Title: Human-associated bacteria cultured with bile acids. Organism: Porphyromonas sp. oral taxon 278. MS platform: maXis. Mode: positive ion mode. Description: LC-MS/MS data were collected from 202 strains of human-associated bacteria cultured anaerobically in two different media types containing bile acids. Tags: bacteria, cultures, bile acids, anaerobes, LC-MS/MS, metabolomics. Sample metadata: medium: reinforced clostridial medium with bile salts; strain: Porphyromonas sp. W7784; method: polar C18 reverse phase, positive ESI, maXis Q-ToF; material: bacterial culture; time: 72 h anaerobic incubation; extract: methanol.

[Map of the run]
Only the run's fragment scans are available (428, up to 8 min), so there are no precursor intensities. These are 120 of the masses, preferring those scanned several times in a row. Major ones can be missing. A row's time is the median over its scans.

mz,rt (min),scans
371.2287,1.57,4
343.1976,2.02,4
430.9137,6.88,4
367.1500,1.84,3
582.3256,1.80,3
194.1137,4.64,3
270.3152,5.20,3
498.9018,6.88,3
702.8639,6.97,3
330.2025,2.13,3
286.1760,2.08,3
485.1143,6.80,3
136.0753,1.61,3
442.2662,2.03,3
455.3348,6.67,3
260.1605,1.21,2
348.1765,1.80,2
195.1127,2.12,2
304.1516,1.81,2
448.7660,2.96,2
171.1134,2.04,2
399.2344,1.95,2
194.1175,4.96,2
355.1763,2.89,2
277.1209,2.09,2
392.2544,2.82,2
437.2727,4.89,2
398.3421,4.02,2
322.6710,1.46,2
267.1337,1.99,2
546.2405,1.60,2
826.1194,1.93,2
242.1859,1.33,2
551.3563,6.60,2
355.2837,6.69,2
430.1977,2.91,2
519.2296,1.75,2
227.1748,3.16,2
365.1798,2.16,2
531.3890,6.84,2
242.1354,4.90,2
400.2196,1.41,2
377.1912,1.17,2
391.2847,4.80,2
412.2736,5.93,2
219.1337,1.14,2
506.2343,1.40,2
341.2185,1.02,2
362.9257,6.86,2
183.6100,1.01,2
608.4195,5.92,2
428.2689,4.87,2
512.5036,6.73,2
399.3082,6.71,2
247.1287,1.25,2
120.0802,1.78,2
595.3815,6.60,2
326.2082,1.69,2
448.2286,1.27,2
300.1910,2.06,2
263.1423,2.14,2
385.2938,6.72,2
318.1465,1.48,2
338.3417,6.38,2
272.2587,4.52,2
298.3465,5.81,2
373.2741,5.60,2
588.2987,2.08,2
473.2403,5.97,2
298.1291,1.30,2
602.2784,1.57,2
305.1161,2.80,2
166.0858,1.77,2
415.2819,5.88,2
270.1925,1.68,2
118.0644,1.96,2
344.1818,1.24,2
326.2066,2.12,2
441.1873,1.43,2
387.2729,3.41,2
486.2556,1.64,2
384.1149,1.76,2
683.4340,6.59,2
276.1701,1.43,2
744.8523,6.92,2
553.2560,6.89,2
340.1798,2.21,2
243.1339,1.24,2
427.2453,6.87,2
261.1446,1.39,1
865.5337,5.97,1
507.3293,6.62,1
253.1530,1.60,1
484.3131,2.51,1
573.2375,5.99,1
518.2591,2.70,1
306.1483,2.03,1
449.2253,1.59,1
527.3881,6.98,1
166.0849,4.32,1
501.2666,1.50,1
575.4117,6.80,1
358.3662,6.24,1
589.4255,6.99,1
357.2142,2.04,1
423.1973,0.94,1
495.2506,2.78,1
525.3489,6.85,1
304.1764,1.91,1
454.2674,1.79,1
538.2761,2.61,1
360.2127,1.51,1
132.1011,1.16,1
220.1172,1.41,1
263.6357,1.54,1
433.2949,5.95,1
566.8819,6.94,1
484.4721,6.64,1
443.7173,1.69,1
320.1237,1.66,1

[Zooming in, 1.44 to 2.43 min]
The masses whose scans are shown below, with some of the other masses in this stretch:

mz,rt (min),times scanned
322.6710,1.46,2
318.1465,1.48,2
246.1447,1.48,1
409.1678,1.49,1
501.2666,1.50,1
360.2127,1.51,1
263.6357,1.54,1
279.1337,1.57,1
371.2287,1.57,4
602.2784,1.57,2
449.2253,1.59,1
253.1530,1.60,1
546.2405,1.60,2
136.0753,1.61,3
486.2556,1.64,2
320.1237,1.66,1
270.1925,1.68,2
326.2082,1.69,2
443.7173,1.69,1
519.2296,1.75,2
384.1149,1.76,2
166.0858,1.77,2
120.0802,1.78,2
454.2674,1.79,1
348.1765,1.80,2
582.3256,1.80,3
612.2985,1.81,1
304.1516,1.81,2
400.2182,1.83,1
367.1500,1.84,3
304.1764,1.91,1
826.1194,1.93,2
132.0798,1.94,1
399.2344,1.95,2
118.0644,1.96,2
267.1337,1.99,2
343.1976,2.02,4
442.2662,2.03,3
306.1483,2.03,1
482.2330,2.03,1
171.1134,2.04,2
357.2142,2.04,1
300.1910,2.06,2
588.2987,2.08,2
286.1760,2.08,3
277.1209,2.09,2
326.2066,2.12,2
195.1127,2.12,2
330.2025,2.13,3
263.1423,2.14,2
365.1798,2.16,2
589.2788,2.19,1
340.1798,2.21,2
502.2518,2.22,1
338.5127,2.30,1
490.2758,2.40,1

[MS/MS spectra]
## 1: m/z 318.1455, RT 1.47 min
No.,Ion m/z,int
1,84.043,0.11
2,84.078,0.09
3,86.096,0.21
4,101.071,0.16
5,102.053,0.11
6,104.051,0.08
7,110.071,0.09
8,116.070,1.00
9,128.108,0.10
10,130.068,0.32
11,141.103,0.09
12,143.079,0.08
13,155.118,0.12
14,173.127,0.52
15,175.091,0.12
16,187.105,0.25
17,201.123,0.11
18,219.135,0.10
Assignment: Tentative composition C16H20N3O4+. The call may need more than this one scan.
Fragment ions: 86.096 C5H12N+; 101.071 C4H9N2O+; 110.071 C5H8N3+; 116.070 C5H10NO2+; 128.108 C7H14NO+ (loss of C9H6N2O3); 141.103 C7H13N2O+ (loss of C9H7NO3); 155.118 C8H15N2O+ (loss of C8H5NO3)

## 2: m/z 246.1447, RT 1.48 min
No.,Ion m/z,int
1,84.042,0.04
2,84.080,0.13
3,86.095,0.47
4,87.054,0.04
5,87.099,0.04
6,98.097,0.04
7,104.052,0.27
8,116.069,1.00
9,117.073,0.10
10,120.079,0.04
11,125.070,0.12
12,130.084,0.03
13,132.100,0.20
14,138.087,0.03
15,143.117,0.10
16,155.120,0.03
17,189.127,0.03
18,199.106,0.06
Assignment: Composition C10H20N3O4+; not identified further. A better scan would help confirm this.

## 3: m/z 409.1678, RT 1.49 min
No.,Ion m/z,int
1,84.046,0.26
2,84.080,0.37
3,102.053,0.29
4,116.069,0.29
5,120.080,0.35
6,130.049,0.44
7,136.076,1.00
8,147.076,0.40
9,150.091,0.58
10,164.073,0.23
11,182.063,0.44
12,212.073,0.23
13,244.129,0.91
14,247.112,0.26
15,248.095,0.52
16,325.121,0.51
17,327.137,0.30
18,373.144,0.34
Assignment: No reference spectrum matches. No formula scored well. Low-mass fragments fit 147.076 C5H11N2O3+, 136.076 C8H10NO+, 120.080 C8H10N+, 84.080 C5H10N+. Commonly read as 136.076 (tyrosine immonium), 120.080 (phenylalanine immonium), 84.080 (lysine or pipecolate immonium), though other structures fit.

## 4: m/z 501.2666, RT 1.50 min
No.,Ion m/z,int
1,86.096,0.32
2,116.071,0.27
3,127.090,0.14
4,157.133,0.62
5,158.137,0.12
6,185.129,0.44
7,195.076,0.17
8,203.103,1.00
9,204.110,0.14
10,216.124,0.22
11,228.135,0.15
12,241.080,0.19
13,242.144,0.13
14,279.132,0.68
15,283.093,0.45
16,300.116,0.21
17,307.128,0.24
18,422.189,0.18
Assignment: Ion C21H37N6O8+, likely [M+H]+ of C21H36N6O8; structure open.
Fragment ions: 86.096 C5H12N+; 116.071 C5H10NO2+; 157.133 C8H17N2O+; 185.129 C9H17N2O2+; 195.076 C9H11N2O3+; 228.135 C10H18N3O3+; 283.093 C12H15N2O6+; 300.116 C7H18N5O8+; 422.189 C18H26N6O6+•

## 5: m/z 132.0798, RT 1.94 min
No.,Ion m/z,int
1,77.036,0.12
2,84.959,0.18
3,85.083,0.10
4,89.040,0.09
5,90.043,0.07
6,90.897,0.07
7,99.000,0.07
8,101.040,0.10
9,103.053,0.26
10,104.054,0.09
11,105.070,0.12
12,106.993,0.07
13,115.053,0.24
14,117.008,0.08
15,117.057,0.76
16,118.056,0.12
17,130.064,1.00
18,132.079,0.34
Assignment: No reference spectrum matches. No formula scored well. Mass differences fit NH3 to 115.053. Low-mass fragments fit 105.070 C8H9+.

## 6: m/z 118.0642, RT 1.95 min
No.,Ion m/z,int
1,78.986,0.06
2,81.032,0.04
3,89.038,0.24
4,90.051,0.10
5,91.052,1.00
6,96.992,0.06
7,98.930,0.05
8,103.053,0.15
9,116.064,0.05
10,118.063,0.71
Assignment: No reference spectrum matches. No formula scored well. Low-mass fragments fit 103.053 C8H7+, 89.038 C7H5+.

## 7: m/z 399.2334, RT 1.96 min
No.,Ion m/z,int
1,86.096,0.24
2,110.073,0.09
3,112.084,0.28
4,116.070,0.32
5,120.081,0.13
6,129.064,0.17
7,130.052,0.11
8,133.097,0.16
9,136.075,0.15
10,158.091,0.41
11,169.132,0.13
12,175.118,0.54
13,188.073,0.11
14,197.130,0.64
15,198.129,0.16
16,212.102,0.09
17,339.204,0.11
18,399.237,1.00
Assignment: Composition C17H31N6O5+; not identified further. A better scan would help confirm this.
Fragment ions: 86.096 C5H12N+; 116.070 C5H10NO2+; 120.081 C8H10N+; 130.052 C8H6N2+•; 133.097 C5H13N2O2+; 175.118 C6H15N4O2+; 198.129 C14H16N+; 212.102 C7H12N6O2+•; 339.204 C16H27N4O4+ (loss of CH4N2O); 399.237 C17H31N6O5+ (precursor)

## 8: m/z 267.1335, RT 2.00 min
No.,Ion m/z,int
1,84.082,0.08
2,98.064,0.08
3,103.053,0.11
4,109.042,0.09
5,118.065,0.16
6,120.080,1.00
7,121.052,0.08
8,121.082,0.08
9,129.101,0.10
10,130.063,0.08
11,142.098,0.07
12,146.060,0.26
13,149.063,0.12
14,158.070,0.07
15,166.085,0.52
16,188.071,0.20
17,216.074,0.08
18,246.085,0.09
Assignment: Tentative composition C13H19N2O4+.
Fragment ions: 118.065 C8H8N+ (loss of C5H11NO4); 120.080 C8H10N+ (loss of C5H9NO4); 146.060 C9H8NO+ (loss of C4H11NO3); 188.071 C11H10NO2+

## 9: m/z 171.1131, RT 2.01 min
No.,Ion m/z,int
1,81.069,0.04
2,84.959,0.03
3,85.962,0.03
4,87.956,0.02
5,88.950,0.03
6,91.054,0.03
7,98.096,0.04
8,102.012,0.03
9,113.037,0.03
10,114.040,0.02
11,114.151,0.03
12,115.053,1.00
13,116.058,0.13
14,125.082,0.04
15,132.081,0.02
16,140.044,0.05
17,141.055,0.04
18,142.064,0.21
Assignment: Tentative composition C8H15N2O2+. Much of the strong signal is not assigned to this ion.

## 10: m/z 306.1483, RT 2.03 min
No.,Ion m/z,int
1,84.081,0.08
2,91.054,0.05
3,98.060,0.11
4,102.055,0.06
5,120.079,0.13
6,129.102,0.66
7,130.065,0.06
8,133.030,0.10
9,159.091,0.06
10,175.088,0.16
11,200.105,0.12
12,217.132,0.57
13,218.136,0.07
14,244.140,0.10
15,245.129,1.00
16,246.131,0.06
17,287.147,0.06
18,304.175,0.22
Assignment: Ion C12H24N3O4S+, likely [M+H]+ of C12H23N3O4S; structure open. A better scan would help confirm this.
Fragment ions: 84.081 C5H10N+; 91.054 C7H7+; 98.060 C5H8NO+; 102.055 C4H8NO2+; 129.102 C6H13N2O+ (loss of C6H11NO3S); 130.065 C9H8N+; 159.091 C10H11N2+
Candidates for C12H23N3O4S [M+H]+, with the chance of each: Gly-Val-Met, CSCCC(NC(=O)C(NC(=O)CN)C(C)C)C(=O)O (12%); Val-Gly-Met, CSCCC(NC(=O)CNC(=O)C(N)C(C)C)C(=O)O (9%); other (79%)

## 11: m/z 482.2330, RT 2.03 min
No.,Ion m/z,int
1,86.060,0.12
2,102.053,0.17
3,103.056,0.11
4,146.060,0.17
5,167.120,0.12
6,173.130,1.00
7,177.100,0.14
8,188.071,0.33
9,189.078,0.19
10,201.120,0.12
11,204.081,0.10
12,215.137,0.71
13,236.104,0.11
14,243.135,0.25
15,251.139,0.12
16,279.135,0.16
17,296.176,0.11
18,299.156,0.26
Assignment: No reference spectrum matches. No formula scored well. Low-mass fragments fit 86.060 C4H8NO+.

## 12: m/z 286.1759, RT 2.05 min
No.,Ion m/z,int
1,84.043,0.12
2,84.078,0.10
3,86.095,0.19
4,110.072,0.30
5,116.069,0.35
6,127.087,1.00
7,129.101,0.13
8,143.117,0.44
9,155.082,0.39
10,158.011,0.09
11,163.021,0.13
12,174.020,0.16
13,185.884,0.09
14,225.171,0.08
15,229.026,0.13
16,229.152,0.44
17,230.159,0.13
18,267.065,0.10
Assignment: Ion C13H24N3O4+, likely [M+H]+ of C13H23N3O4; structure open.

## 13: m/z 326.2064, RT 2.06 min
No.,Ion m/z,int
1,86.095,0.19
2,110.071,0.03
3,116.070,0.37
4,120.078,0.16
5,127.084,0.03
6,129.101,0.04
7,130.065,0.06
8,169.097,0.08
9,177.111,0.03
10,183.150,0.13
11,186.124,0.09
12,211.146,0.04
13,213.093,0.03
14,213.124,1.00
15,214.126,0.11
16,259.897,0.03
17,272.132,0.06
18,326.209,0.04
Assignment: [M+H]+ of C16H27N3O4; a weak lead is Ile-Pro-Pro, CCC(C)C(N)C(=O)N1CCCC1C(=O)N1CCCC1C(=O)O or something close to it. Class: Polypeptides.
Fragment ions: 86.095 C5H12N+; 116.070 C5H10NO2+; 129.101 C6H13N2O+ (loss of C10H15NO3); 130.065 C9H8N+; 169.097 C8H13N2O2+ (loss of C8H15NO2); 183.150 C10H19N2O+ (loss of C6H9NO3); 186.124 C8H16N3O2+ (loss of C8H12O2); 213.124 C10H17N2O3+ (loss of C6H11NO); 326.209 C16H28N3O4+ (precursor)

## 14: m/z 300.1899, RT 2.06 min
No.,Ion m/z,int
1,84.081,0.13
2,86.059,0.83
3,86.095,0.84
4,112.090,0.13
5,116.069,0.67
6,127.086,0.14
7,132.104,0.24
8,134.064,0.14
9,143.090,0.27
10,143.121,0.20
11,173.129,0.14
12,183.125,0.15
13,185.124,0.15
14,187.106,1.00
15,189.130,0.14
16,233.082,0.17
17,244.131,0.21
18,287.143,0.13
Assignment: Tentative composition C14H26N3O4+. A better scan would help confirm this.

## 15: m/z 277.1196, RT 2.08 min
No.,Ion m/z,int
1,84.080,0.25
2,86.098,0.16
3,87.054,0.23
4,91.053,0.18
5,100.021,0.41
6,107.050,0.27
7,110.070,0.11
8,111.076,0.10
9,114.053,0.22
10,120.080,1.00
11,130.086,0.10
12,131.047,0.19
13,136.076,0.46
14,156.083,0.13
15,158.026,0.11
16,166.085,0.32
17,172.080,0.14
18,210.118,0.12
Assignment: Tentative composition C14H17N2O4+. A better scan would help confirm this.

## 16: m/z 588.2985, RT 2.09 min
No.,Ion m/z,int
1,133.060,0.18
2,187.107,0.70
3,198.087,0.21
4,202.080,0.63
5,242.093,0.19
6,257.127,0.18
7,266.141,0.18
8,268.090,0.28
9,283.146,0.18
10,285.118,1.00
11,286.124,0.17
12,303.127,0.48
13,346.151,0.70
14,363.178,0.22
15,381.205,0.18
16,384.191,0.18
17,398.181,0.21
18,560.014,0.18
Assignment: Ion C24H42N7O10+, likely [M+H]+ of C24H41N7O10; structure open. A better scan would help confirm this.
Fragment ions: 187.107 C8H15N2O3+; 198.087 C8H12N3O3+; 242.093 C13H12N3O2+; 268.090 C6H14N5O7+; 346.151 C15H24NO8+; 381.205 C22H27N3O3+•; 384.191 C21H26N3O4+; 398.181 C19H28NO8+ (loss of C5H14N6O2)

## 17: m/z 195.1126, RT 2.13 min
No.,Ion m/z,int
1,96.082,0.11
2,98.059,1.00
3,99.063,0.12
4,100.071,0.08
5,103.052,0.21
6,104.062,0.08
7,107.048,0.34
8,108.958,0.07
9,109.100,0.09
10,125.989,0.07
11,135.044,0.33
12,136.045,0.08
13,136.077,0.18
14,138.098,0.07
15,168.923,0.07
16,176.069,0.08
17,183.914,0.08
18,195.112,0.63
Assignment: Tentative composition C10H15N2O2+.
Fragment ions: 96.082 C6H10N+ (loss of C4H5NO2); 98.059 C5H8NO+ (loss of C5H7NO); 135.044 C8H7O2+ (loss of C2H8N2); 195.112 C10H15N2O2+ (precursor)

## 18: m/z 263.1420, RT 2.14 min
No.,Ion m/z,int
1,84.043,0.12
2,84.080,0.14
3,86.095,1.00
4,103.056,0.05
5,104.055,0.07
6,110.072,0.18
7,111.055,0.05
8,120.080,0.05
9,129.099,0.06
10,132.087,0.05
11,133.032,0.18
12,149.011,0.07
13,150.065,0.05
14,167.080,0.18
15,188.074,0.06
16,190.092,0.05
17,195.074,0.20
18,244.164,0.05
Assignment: [M+H]+ of C11H22N2O3S; a weak lead is Leu-met, CSCCC(NC(=O)C(N)CC(C)C)C(=O)O or something close to it.
Fragment ions: 86.095 C5H12N+ (loss of C6H11NO3S); 111.055 C5H7N2O+; 133.032 C5H9O2S+ (loss of C6H14N2O); 188.074 C8H14NO2S+ (loss of C3H9NO)

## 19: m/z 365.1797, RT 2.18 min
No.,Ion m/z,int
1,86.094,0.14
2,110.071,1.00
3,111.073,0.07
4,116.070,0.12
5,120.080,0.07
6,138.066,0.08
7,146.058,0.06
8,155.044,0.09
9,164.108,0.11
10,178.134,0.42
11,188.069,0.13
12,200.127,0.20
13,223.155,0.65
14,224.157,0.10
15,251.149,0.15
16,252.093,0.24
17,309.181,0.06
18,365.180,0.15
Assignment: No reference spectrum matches. No formula scored well. Low-mass fragments fit 164.108 C10H14NO+, 116.070 C5H10NO2+, 110.071 C5H8N3+. Commonly read as 110.071 (histidine immonium), though other structures fit.

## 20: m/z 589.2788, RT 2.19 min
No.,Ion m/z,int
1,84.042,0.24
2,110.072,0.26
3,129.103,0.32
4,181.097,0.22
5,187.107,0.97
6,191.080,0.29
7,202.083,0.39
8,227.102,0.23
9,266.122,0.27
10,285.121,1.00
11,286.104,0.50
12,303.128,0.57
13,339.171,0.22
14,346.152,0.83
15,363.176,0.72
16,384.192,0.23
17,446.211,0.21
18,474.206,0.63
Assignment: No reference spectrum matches. No formula scored well. Low-mass fragments fit 129.103 C6H13N2O+.

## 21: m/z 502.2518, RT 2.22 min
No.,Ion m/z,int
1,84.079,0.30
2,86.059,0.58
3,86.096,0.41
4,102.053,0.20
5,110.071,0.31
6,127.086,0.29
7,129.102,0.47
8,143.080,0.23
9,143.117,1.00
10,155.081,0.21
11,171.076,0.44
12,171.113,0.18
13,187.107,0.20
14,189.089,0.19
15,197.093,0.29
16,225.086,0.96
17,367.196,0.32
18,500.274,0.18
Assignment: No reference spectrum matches. No formula scored well. Low-mass fragments fit 171.076 C7H11N2O3+, 110.071 C5H8N3+, 86.096 C5H12N+, 86.059 C4H8NO+. Commonly read as 110.071 (histidine immonium), 86.096 (leucine or isoleucine immonium), though other structures fit.

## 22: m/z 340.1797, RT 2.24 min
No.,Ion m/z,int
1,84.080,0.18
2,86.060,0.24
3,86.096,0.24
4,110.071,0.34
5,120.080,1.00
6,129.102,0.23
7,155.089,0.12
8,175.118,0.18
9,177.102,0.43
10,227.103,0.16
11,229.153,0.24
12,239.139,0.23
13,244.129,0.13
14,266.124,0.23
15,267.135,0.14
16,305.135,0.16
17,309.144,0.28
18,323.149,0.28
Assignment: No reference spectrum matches. No formula scored well. Low-mass fragments fit 110.071 C5H8N3+, 86.096 C5H12N+, 86.060 C4H8NO+. Commonly read as 110.071 (histidine immonium), 86.096 (leucine or isoleucine immonium), though other structures fit.

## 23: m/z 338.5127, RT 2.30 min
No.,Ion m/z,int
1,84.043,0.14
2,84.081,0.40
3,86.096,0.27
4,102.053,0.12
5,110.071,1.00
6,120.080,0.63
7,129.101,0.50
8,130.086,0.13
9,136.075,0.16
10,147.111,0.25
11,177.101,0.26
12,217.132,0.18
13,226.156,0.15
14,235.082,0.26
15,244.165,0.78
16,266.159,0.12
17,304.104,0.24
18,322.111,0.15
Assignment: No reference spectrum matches. No formula scored well. Low-mass fragments fit 120.080 C8H10N+, 110.071 C5H8N3+, 86.096 C5H12N+, 84.081 C5H10N+. Commonly read as 120.080 (phenylalanine immonium), 110.071 (histidine immonium), 86.096 (leucine or isoleucine immonium), though other structures fit.

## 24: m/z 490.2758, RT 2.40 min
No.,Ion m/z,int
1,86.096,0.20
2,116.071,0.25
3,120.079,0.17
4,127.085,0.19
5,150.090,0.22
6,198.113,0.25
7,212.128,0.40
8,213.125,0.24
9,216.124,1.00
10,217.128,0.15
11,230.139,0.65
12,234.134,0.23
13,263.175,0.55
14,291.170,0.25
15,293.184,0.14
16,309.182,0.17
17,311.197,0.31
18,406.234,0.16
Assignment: Ion C22H40N3O9+, likely [M+H]+ of C22H39N3O9; structure open. Class: Carboxylic acids and derivatives.
Fragment ions: 86.096 C5H12N+; 116.071 C5H10NO2+; 198.113 C10H16NO3+; 212.128 C11H18NO3+; 213.125 C13H15N3+•; 216.124 C10H18NO4+; 230.139 C11H20NO4+; 234.134 C10H20NO5+; 263.175 C15H23N2O2+; 293.184 C16H25N2O3+ (loss of C6H15NO6); 309.182 C16H25N2O4+ (loss of C6H15NO5); 311.197 C16H27N2O4+ (loss of C6H13NO5); 406.234 C21H32N3O5+

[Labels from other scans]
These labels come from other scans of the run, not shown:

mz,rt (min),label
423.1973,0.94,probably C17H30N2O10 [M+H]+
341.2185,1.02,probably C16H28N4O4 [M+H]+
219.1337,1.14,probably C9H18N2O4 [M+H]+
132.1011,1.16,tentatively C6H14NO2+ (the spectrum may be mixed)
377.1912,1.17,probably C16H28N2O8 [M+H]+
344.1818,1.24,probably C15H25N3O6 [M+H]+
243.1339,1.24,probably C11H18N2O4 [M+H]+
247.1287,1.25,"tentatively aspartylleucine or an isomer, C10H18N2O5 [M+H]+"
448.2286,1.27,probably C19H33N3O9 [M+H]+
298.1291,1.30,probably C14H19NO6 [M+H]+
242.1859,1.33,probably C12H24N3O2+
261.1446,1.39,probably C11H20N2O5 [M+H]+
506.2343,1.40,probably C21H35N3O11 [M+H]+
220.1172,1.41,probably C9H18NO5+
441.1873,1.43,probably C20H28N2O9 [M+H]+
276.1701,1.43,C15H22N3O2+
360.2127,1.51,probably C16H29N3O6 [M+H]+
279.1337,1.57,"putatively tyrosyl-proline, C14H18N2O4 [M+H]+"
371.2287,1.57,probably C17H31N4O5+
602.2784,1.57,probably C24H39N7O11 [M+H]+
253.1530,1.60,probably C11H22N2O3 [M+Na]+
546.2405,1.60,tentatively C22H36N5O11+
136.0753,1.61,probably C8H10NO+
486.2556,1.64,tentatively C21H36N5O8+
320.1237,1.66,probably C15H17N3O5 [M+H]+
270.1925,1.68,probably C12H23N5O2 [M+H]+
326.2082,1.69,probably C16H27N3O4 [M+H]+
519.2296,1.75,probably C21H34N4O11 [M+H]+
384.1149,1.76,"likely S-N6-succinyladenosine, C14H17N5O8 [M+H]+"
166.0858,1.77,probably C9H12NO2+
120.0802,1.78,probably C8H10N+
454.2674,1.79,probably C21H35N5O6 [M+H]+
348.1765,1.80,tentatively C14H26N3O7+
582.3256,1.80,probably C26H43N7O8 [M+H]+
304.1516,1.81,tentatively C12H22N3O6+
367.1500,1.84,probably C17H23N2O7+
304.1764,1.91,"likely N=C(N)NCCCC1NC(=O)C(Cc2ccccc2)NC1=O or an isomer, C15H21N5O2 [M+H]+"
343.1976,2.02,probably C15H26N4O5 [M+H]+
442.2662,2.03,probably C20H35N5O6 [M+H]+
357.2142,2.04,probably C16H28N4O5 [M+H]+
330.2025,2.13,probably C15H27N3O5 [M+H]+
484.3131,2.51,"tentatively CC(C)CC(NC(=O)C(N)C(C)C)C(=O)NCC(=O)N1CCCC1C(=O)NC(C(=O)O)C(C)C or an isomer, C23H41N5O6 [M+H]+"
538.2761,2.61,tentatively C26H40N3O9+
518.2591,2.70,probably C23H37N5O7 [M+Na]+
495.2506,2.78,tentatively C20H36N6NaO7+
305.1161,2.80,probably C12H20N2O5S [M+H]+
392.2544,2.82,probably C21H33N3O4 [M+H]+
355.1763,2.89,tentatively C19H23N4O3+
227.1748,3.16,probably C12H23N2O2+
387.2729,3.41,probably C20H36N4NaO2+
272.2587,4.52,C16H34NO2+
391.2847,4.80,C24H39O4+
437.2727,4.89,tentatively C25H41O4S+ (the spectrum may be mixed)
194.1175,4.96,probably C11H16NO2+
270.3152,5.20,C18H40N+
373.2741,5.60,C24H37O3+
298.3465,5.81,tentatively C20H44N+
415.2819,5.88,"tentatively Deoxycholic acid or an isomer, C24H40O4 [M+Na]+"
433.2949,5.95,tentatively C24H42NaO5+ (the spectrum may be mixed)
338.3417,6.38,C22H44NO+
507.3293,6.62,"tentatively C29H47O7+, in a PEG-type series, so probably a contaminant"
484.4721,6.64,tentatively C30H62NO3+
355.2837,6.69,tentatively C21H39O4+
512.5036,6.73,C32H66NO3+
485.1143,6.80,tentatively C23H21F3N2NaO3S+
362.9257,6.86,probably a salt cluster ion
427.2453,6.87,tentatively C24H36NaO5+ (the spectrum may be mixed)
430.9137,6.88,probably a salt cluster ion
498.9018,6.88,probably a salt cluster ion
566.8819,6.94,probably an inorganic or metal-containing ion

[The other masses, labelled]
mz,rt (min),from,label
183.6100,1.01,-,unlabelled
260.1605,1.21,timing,probably [M+NH4]+ of the molecule that gives 243.1339 (C11H18N2O4)
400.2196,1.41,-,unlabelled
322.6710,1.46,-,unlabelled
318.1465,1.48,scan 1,tentatively C16H20N3O4+
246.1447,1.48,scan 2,probably C10H20N3O4+
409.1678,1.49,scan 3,unlabelled
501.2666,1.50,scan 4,probably C21H36N6O8 [M+H]+
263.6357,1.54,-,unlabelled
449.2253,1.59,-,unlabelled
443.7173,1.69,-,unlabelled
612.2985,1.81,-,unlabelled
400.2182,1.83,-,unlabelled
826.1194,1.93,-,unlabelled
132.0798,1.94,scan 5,unlabelled
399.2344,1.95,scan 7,probably C17H31N6O5+
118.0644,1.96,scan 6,unlabelled
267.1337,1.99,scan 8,tentatively C13H19N2O4+
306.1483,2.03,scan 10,probably C12H23N3O4S [M+H]+
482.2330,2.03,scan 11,unlabelled
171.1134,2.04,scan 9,tentatively C8H15N2O2+ (the spectrum may be mixed)
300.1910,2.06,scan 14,tentatively C14H26N3O4+
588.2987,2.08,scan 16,probably C24H41N7O10 [M+H]+
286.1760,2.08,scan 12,probably C13H23N3O4 [M+H]+
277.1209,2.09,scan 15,tentatively C14H17N2O4+
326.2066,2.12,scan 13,"tentatively Ile-Pro-Pro or an isomer, C16H27N3O4 [M+H]+"
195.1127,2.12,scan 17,tentatively C10H15N2O2+
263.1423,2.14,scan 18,"tentatively Leu-met or an isomer, C11H22N2O3S [M+H]+"
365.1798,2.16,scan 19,unlabelled
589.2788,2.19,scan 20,unlabelled
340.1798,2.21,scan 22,unlabelled
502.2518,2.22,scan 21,unlabelled
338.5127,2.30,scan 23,unlabelled
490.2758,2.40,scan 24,probably C22H39N3O9 [M+H]+
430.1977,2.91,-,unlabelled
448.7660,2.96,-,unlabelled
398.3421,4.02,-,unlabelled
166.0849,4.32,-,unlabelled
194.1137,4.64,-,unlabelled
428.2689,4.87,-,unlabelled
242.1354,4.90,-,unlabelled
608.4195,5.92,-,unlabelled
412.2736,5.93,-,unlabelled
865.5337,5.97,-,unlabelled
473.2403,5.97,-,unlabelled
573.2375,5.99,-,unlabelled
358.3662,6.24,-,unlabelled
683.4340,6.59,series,"likely a PEG-type polymer or detergent, in a series with steps of C2H4O"
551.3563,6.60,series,"likely a PEG-type polymer or detergent, in a series with steps of C2H4O"
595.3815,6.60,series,"likely a PEG-type polymer or detergent, in a series with steps of C2H4O"
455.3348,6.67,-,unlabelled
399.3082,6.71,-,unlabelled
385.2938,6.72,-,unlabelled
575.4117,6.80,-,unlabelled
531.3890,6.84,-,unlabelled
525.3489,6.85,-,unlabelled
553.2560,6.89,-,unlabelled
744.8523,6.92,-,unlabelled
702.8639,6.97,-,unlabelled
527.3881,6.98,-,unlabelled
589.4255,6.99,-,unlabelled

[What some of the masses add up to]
- At 1.24 min, 2 masses probably come from one molecule, C11H18N2O4: 243.1339 [M+H]+ and 260.1605 [M+NH4]+.